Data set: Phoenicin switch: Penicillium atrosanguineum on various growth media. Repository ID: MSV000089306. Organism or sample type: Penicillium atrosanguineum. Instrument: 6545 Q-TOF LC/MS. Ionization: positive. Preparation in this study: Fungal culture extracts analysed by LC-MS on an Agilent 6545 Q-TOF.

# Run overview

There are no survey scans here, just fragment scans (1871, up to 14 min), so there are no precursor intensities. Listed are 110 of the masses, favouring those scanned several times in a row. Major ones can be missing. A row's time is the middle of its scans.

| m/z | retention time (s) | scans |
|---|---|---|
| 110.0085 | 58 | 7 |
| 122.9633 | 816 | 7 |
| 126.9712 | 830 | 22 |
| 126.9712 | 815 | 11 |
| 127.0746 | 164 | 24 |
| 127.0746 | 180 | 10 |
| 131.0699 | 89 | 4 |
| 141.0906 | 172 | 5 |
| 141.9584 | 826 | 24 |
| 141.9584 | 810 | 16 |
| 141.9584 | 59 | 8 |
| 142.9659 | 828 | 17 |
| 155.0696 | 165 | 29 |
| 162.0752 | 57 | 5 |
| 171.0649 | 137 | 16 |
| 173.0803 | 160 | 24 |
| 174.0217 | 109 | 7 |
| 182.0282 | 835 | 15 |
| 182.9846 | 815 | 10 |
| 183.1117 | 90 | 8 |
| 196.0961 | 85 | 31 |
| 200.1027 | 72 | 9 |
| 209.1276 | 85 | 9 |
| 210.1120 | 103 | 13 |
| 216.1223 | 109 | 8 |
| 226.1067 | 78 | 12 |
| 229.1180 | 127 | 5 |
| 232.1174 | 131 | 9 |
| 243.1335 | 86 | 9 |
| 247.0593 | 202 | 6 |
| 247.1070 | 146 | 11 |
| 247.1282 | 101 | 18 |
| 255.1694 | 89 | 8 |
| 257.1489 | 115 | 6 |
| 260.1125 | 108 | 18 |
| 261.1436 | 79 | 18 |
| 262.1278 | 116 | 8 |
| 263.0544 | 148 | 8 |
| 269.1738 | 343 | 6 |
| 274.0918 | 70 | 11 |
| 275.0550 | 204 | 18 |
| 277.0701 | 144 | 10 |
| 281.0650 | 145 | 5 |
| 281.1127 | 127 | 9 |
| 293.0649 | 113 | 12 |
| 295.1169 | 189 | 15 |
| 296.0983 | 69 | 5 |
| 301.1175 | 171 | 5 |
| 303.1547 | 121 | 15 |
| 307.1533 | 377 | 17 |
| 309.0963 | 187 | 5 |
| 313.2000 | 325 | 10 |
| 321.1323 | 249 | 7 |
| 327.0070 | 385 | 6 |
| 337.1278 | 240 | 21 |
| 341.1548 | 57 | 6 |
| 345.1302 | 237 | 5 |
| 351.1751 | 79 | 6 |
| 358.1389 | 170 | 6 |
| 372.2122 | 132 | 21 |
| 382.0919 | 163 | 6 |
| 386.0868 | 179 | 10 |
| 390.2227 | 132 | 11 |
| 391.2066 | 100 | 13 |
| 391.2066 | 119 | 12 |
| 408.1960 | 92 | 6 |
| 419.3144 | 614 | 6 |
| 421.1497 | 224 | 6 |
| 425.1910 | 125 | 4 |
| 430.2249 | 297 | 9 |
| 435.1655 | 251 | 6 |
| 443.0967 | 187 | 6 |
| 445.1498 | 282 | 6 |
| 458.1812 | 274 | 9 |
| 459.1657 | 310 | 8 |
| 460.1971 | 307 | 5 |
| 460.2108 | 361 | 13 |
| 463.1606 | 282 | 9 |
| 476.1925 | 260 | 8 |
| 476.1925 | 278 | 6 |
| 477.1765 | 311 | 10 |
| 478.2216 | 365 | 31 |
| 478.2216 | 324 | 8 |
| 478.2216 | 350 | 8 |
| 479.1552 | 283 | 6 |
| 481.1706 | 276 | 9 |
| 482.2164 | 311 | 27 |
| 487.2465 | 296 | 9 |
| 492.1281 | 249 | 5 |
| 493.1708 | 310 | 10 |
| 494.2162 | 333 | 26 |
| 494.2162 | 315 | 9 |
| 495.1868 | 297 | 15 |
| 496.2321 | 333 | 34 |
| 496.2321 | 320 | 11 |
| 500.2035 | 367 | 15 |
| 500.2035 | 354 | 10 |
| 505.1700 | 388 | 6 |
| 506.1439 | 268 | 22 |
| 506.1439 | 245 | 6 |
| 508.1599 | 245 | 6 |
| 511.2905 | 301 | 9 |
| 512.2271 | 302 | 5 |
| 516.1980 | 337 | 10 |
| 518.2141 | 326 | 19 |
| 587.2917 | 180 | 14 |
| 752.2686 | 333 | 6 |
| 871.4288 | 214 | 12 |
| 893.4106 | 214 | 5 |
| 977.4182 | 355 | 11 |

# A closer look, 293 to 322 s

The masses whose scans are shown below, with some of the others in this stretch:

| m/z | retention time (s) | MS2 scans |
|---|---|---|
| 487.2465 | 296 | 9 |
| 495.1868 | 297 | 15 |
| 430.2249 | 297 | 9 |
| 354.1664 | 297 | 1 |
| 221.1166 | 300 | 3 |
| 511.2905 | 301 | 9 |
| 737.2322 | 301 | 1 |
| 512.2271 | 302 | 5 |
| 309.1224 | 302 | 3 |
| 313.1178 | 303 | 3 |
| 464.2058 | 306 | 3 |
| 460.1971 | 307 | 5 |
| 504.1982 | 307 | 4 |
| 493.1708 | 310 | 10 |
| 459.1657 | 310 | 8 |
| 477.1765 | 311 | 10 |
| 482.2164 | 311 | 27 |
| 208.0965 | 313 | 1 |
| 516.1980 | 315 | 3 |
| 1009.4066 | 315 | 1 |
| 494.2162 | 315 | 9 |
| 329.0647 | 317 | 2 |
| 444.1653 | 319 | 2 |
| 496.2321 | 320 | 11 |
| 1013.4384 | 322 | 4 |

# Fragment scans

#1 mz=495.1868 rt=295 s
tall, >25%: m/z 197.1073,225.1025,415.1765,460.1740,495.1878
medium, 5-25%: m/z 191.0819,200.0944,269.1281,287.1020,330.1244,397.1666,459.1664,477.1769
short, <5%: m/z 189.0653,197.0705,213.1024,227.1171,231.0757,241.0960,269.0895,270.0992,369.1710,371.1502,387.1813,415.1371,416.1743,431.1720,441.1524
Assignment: Ion C25H27N4O7+, likely [M+H]+ of C25H26N4O7; structure open.
Assigned peaks: 191.0819: C10H11N2O2+; 197.1073: C13H13N2+; 213.1024: C13H13N2O+; 225.1025: C14H13N2O+; 269.1281: C16H17N2O2+; 287.1020: C15H15N2O4+; 397.1666: C24H21N4O2+; 459.1664: C25H23N4O5+ (loss of 2 H2O); 460.1740: C25H24N4O5+•; 477.1769: C25H25N4O6+ (loss of H2O); 495.1878: C25H27N4O7+ (precursor)

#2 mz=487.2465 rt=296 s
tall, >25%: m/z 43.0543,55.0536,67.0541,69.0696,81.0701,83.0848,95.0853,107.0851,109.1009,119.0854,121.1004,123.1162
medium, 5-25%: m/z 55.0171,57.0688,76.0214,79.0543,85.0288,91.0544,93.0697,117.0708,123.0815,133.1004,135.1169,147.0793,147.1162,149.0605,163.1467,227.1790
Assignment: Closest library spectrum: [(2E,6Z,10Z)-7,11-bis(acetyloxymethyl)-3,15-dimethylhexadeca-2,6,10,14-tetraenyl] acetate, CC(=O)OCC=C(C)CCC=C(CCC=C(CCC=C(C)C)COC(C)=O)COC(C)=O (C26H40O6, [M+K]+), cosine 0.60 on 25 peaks; too weak to name it. Formula candidates: C31H35O5+ 0.32. Fragments with one fitting formula: 147.1162 C11H15+, 135.1169 C10H15+, 133.1004 C10H13+, 123.1162 C9H15+, 121.1004 C9H13+, 119.0854 C9H11+, 109.1009 C8H13+, 107.0851 C8H11+, 95.0853 C7H11+, 93.0697 C7H9+, 91.0544 C7H7+, 85.0288 C4H5O2+, 83.0848 C6H11+, 81.0701 C6H9+, 79.0543 C6H7+, 69.0696 C5H9+, 67.0541 C5H7+, 57.0688 C4H9+, 55.0536 C4H7+, 55.0171 C3H3O+, 43.0543 C3H7+. Possible markers: 91.0544 (benzyl or tropylium).

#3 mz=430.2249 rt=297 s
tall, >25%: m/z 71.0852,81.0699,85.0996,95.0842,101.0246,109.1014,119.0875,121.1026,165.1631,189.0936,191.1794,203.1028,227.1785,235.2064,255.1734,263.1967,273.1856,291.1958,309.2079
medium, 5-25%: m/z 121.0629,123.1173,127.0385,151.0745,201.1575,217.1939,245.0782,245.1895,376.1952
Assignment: Ion C21H36NO6S+, likely [M+H]+ of C21H35NO6S; structure open.
Assigned peaks: 71.0852: C5H11+; 81.0699: C6H9+; 95.0842: C7H11+; 109.1014: C8H13+; 119.0875: C6H15S+; 123.1173: C9H15+; 127.0385: C6H7O3+; 151.0745: C9H11O2+; 165.1631: C12H21+; 189.0936: C9H17O2S+; 191.1794: C14H23+; 217.1939: C16H25+; 227.1785: C17H23+; 235.2064: C16H27O+; 245.1895: C17H25O+; 255.1734: C18H23O+; 273.1856: C18H25O2+; 291.1958: C18H27O3+; 309.2079: C15H33O4S+; 376.1952: C21H30NO3S+ (loss of 3 H2O)

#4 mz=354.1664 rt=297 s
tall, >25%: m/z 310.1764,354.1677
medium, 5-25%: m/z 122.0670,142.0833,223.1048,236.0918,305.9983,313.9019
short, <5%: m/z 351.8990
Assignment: Best ion formula, uncertain: C19H25NNaO4+. A better scan would help confirm this.
Assigned peaks: 142.0833: C5H13NNaO2+; 236.0918: C12H14NO4+; 310.1764: C18H25NNaO2+ (loss of CO2); 354.1677: C19H25NNaO4+ (precursor)

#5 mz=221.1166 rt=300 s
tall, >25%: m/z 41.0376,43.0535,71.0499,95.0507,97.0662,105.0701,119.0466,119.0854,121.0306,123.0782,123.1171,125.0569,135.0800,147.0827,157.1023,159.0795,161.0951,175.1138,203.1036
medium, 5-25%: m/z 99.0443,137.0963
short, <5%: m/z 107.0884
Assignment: Composition C13H17O3+; not identified further.
Assigned peaks: 41.0376: C3H5+; 43.0535: C3H7+; 71.0499: C4H7O+; 99.0443: C5H7O2+; 105.0701: C8H9+; 119.0854: C9H11+; 123.1171: C9H15+ (loss of C4H2O3); 135.0800: C9H11O+ (loss of C4H6O2); 137.0963: C9H13O+ (loss of C4H4O2); 159.0795: C11H11O+ (loss of C2H6O2); 161.0951: C11H13O+ (loss of C2H4O2)

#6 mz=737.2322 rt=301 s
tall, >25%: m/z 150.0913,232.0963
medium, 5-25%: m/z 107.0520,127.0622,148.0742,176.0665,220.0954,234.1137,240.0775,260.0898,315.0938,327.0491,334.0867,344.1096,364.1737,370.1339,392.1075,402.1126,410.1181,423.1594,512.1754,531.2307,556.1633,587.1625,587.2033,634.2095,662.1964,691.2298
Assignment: Formula candidates: C40H37N2O12+ 0.13. Fragments with one fitting formula: 150.0913 C9H12NO+.

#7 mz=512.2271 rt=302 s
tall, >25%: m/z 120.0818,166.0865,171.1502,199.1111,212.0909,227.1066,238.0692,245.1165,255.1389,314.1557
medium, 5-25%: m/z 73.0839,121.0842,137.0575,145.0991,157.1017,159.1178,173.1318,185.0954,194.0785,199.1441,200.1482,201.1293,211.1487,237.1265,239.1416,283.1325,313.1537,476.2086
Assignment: Ion C28H34NO8+, likely [M+H]+ of C28H33NO8; structure open.
Assigned peaks: 157.1017: C12H13+; 166.0865: C9H12NO2+; 173.1318: C13H17+; 185.0954: C13H13O+; 199.1111: C14H15O+; 211.1487: C16H19+; 212.0909: C10H14NO4+; 227.1066: C15H15O2+; 237.1265: C17H17O+; 238.0692: C11H12NO5+; 239.1416: C17H19O+; 245.1165: C15H17O3+; 255.1389: C17H19O2+; 283.1325: C18H19O3+; 476.2086: C28H30NO6+ (loss of 2 H2O)

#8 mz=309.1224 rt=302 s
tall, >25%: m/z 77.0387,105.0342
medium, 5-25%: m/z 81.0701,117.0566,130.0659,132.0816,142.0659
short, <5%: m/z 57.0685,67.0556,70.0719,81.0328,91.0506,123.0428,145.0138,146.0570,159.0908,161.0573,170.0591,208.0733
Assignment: Ion C18H17N2O3+, likely [M+H]+ of C18H16N2O3; structure open.
Assigned peaks: 77.0387: C6H5+; 81.0701: C6H9+; 105.0342: C7H5O+
Structure candidates for C18H16N2O3 [M+H]+, most likely first: N-Benzoyl-L-Tryptophan, O=C(NC(Cc1c[nH]c2ccccc12)C(=O)O)c1ccccc1: 18%; none of these: 82%

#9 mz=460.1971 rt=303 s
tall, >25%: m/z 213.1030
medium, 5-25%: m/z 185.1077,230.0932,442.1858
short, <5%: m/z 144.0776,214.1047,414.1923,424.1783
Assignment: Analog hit: Fumiquinazoline a | CC1NC2N(C1=O)c1ccccc1C2(O)CC1C(=O)NC(C)c2nc3ccccc3c(=O)n21 | [M+H]+ | delta +14.0157 | +CH2. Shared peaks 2, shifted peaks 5. Likely C25H25N5O4, observed as [M+H]+. Probably one more CH2 (methylated form or homolog); the site is not known. Treat the relationship as a lead only.
Assigned peaks: 185.1077: C12H13N2+; 213.1030: C13H13N2O+; 414.1923: C24H24N5O2+ (loss of CH2O2); 424.1783: C25H22N5O2+ (loss of 2 H2O); 442.1858: C25H24N5O3+ (loss of H2O)

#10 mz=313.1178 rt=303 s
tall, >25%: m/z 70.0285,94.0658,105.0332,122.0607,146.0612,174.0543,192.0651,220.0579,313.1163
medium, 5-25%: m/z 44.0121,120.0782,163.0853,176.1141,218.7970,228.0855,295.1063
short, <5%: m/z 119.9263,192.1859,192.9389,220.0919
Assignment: Ion C17H17N2O4+, likely [M+H]+ of C17H16N2O4; structure open.
Assigned peaks: 44.0121: CH2NO+; 70.0285: C3H4NO+; 94.0658: C6H8N+; 105.0332: C7H5O+; 122.0607: C7H8NO+; 163.0853: C9H11N2O+; 174.0543: C10H8NO2+; 192.0651: C10H10NO3+; 295.1063: C17H15N2O3+ (loss of H2O); 313.1163: C17H17N2O4+ (precursor)
Structure candidates for C17H16N2O4 [M+H]+, most likely first: 4-anilino-3-benzamido-4-oxobutanoic acid, O=C(O)CC(NC(=O)c1ccccc1)C(=O)Nc1ccccc1: 10%; none of these: 90%

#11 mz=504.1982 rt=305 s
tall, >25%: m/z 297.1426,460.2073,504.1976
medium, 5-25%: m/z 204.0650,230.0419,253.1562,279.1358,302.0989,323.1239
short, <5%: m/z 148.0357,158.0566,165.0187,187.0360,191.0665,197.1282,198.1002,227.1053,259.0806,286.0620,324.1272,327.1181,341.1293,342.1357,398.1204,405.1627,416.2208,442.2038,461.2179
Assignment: Ion C27H31NNaO7+, likely [M+Na]+ of C27H31NO7; structure open. Likely class: Carboxylic acids and derivatives.
Assigned peaks: 158.0566: C8H9NNaO+; 191.0665: C9H12NaO3+; 204.0650: C11H10NO3+; 230.0419: C10H9NNaO4+; 253.1562: C16H22NaO+; 259.0806: C11H15O7+; 302.0989: C14H17NNaO5+; 323.1239: C18H20NaO4+; 460.2073: C26H31NNaO5+ (loss of CO2); 504.1976: C27H31NNaO7+ (precursor)

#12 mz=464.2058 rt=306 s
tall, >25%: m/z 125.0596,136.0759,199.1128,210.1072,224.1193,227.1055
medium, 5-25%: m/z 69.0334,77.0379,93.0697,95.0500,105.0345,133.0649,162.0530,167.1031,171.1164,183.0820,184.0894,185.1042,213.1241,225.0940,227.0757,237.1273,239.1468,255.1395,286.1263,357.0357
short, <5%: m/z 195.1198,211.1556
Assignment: Ion C27H30NO6+, likely [M+H]+ of C27H29NO6; structure open.
Assigned peaks: 69.0334: C4H5O+; 77.0379: C6H5+; 93.0697: C7H9+; 95.0500: C6H7O+; 125.0596: C7H9O2+; 133.0649: C9H9O+; 136.0759: C8H10NO+; 171.1164: C13H15+; 224.1193: C16H16O+•; 227.1055: C15H15O2+; 237.1273: C17H17O+; 286.1263: C13H20NO6+
Structure candidates for C27H29NO6 [M+H]+, most likely first: CCCOC(=O)c1ccc(NC(=O)COC(=O)C2C3CCC(C3)C2C(=O)c2ccccc2)cc1: 20%; COc1ccc(C(NC(=O)COC(=O)COc2c(C)cccc2C)c2ccc(OC)cc2)cc1: 5%; none of these: 75%

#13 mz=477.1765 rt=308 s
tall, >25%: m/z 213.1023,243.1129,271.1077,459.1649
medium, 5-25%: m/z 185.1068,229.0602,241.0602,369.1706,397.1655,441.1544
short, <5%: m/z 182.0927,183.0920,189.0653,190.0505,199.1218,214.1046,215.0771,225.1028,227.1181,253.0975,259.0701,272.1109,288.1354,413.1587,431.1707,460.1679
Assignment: Ion C25H25N4O6+, likely [M+H]+ of C25H24N4O6; structure open. Likely class: Carboxylic acids and derivatives.
Assigned peaks: 185.1068: C12H13N2+; 213.1023: C13H13N2O+; 229.0602: C12H9N2O3+; 241.0602: C13H9N2O3+; 243.1129: C14H15N2O2+; 271.1077: C15H15N2O3+; 441.1544: C25H21N4O4+ (loss of 2 H2O); 459.1649: C25H23N4O5+ (loss of H2O)
Structure candidates for C25H24N4O6 [M+H]+, most likely first: CC(=O)c1nc2ccccc2c(=O)n1C(CC1(O)c2ccccc2N2C(=O)C(C)(C)NC21)C(=O)O: 23%; none of these: 77%

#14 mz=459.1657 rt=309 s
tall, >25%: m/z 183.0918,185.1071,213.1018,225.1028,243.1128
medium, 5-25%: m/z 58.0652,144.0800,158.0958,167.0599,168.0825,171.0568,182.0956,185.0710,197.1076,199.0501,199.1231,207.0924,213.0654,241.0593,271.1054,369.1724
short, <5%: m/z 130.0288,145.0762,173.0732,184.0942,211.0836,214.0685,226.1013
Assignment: Appears at about the same time as scan 13, and the two masses fit one molecule, C25H24N4O6, as [M+H]+ there and [M+H-H2O]+ here. So this ion is probably C25H23N4O5+.
Assigned peaks: 58.0652: C3H8N+; 144.0800: C10H10N+; 158.0958: C11H12N+; 167.0599: C11H7N2+; 182.0956: C13H12N+; 183.0918: C12H11N2+; 185.0710: C11H9N2O+; 185.1071: C12H13N2+; 197.1076: C13H13N2+; 199.0501: C11H7N2O2+; 199.1231: C13H15N2+; 207.0924: C14H11N2+; 213.0654: C12H9N2O2+; 213.1018: C13H13N2O+; 225.1028: C14H13N2O+; 241.0593: C13H9N2O3+; 243.1128: C14H15N2O2+; 271.1054: C15H15N2O3+; 369.1724: C23H21N4O+ (loss of C2H2O4)

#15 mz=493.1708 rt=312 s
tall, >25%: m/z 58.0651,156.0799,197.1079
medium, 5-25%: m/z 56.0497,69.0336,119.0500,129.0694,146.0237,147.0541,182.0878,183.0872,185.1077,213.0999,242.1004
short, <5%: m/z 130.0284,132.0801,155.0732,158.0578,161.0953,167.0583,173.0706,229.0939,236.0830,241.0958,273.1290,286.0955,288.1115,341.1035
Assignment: Ion C25H25N4O7+, likely [M+H]+ of C25H24N4O7; structure open.
Assigned peaks: 56.0497: C3H6N+; 58.0651: C3H8N+; 69.0336: C4H5O+; 129.0694: C10H9+; 132.0801: C9H10N+; 147.0541: C8H7N2O+; 156.0799: C11H10N+; 161.0953: C11H13O+; 173.0706: C10H9N2O+; 183.0872: C7H11N4O2+; 185.1077: C12H13N2+; 197.1079: C13H13N2+; 213.0999: C10H15NO4+•; 241.0958: C14H13N2O2+; 286.0955: C18H12N3O+; 288.1115: C18H14N3O+

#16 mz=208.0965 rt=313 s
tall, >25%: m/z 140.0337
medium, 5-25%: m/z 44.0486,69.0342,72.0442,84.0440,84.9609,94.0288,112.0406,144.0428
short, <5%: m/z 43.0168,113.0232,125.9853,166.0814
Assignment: Composition C11H14NO3+; not identified further.
Assigned peaks: 44.0486: C2H6N+; 69.0342: C4H5O+; 72.0442: C3H6NO+; 84.0440: C4H6NO+; 94.0288: C5H4NO+; 140.0337: C6H6NO3+ (loss of C5H8)

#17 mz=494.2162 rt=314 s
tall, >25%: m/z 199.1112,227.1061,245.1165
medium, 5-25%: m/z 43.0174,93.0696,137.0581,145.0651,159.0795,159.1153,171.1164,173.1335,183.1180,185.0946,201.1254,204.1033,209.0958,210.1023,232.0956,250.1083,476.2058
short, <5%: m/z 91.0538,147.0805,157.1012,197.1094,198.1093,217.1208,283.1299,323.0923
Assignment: Composition C28H32NO7+; not identified further.
Assigned peaks: 43.0174: C2H3O+; 91.0538: C7H7+; 93.0696: C7H9+; 145.0651: C10H9O+; 147.0805: C10H11O+; 157.1012: C12H13+; 159.0795: C11H11O+; 171.1164: C13H15+; 185.0946: C13H13O+; 199.1112: C14H15O+; 209.0958: C15H13O+; 210.1023: C15H14O+•; 227.1061: C15H15O2+; 232.0956: C13H14NO3+; 245.1165: C15H17O3+; 250.1083: C13H16NO4+; 476.2058: C28H30NO6+ (loss of H2O)

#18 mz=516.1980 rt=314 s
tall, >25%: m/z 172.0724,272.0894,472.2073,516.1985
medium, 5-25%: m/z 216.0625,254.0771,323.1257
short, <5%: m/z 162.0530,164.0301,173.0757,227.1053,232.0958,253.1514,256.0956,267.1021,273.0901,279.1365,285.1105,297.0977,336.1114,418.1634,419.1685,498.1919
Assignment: Ion C28H31NNaO7+, likely [M+Na]+ of C28H31NO7; structure open.
Assigned peaks: 172.0724: C9H11NNaO+; 216.0625: C10H11NNaO3+; 254.0771: C13H13NNaO3+; 267.1021: C17H15O3+; 472.2073: C27H31NNaO5+ (loss of CO2); 516.1985: C28H31NNaO7+ (precursor)

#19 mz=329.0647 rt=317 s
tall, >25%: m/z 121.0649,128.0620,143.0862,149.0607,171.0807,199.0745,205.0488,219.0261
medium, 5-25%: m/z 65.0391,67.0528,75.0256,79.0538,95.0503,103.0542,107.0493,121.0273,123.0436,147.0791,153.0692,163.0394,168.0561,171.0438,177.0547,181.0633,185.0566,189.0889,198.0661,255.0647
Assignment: Best ion formula, uncertain: C17H13O7+.
Assigned peaks: 65.0391: C5H5+; 79.0538: C6H7+; 103.0542: C8H7+; 107.0493: C7H7O+; 121.0273: C7H5O2+; 123.0436: C7H7O2+; 128.0620: C10H8+•; 153.0692: C12H9+; 163.0394: C9H7O3+; 171.0438: C11H7O2+; 177.0547: C10H9O3+; 181.0633: C13H9O+; 198.0661: C13H10O2+•; 199.0745: C13H11O2+; 205.0488: C11H9O4+; 255.0647: C15H11O4+ (loss of C2H2O3)

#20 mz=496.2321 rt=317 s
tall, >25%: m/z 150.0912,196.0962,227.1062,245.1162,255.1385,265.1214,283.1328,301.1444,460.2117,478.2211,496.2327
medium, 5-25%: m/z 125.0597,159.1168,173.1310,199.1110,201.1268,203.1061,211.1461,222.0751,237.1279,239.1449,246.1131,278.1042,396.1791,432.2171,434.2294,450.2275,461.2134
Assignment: Composition C28H34NO7+; not identified further.
Assigned peaks: 125.0597: C7H9O2+; 150.0912: C9H12NO+; 159.1168: C12H15+; 173.1310: C13H17+; 196.0962: C10H14NO3+; 199.1110: C14H15O+; 201.1268: C14H17O+; 203.1061: C13H15O2+; 211.1461: C16H19+; 222.0751: C11H12NO4+; 227.1062: C15H15O2+; 237.1279: C17H17O+; 245.1162: C15H17O3+; 246.1131: C14H16NO3+; 255.1385: C17H19O2+; 265.1214: C18H17O2+; 283.1328: C18H19O3+; 301.1444: C18H21O4+; 396.1791: C23H26NO5+; 432.2171: C27H30NO4+ (loss of CH2O2 + H2O); 434.2294: C27H32NO4+ (loss of CH2O3); 450.2275: C27H32NO5+ (loss of CH2O2); 460.2117: C28H30NO5+ (loss of 2 H2O); 478.2211: C28H32NO6+ (loss of H2O); 496.2327: C28H34NO7+ (precursor)

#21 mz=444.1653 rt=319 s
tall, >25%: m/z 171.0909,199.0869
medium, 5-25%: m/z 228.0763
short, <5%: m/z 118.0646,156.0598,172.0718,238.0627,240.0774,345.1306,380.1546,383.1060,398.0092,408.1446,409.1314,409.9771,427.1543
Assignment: Ion C24H22N5O4+, likely [M+H]+ of C24H21N5O4; structure open.
Assigned peaks: 171.0909: C11H11N2+; 199.0869: C12H11N2O+; 228.0763: C12H10N3O2+

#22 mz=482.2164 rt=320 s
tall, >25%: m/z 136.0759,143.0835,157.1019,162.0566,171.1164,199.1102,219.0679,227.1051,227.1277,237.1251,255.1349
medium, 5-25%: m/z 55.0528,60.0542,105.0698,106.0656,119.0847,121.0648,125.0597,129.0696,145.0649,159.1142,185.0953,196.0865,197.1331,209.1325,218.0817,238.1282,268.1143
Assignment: This mass peaks at the same time as that of scan 11, and the two masses fit one molecule, C27H31NO7, as [M+Na]+ there and [M+H]+ here. So this ion is probably C27H32NO7+.
Assigned peaks: 105.0698: C8H9+; 106.0656: C7H8N+; 119.0847: C9H11+; 121.0648: C8H9O+; 125.0597: C7H9O2+; 129.0696: C10H9+; 136.0759: C8H10NO+; 145.0649: C10H9O+; 157.1019: C12H13+; 171.1164: C13H15+; 185.0953: C13H13O+; 196.0865: C14H12O+•; 197.1331: C15H17+; 199.1102: C14H15O+; 209.1325: C16H17+; 218.0817: C12H12NO3+; 219.0679: C15H9NO+•; 227.1051: C15H15O2+; 227.1277: C12H19O4+

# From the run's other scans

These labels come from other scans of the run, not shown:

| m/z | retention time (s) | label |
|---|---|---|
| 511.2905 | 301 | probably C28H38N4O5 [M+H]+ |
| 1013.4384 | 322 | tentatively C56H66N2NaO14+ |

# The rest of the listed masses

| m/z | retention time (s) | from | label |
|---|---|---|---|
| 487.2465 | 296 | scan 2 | unknown |
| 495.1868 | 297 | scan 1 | probably C25H26N4O7 [M+H]+ |
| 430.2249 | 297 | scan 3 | probably C21H35NO6S [M+H]+ |
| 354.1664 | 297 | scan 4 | tentatively C19H25NNaO4+ |
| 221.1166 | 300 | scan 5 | C13H17O3+ |
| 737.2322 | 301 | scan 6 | unknown |
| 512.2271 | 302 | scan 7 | probably C28H33NO8 [M+H]+ |
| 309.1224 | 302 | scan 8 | probably C18H16N2O3 [M+H]+ |
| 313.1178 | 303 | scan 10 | probably C17H16N2O4 [M+H]+ |
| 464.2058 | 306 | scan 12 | probably C27H29NO6 [M+H]+ |
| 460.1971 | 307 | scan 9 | probably C25H25N5O4 [M+H]+ |
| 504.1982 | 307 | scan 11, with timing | probably [M+Na]+ of the molecule that gives 482.2164 (C27H31NO7) |
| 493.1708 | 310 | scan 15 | probably C25H24N4O7 [M+H]+ |
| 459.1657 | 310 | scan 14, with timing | probably [M+H-H2O]+ of the molecule that gives 477.1765 (C25H24N4O6) |
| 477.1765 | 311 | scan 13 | probably C25H24N4O6 [M+H]+ |
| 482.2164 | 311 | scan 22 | probably C27H31NO7 [M+H]+ |
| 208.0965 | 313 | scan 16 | C11H14NO3+ |
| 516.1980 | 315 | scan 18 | probably C28H31NO7 [M+Na]+ |
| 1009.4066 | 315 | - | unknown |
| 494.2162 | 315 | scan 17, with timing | probably [M+H]+ of the molecule that gives 516.1980 (C28H31NO7) |
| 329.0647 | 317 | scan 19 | tentatively C17H13O7+ |
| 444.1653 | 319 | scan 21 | probably C24H21N5O4 [M+H]+ |
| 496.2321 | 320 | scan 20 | C28H34NO7+ |

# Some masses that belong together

- At 311 s, 2 masses probably come from one molecule, C25H24N4O6: 477.1765 [M+H]+ and 459.1657 [M+H-H2O]+.
- At 311 s, 2 masses probably come from one molecule, C27H31NO7: 482.2164 [M+H]+ and 504.1982 [M+Na]+.
- At 315 s, 2 masses probably come from one molecule, C28H31NO7: 516.1980 [M+Na]+ and 494.2162 [M+H]+.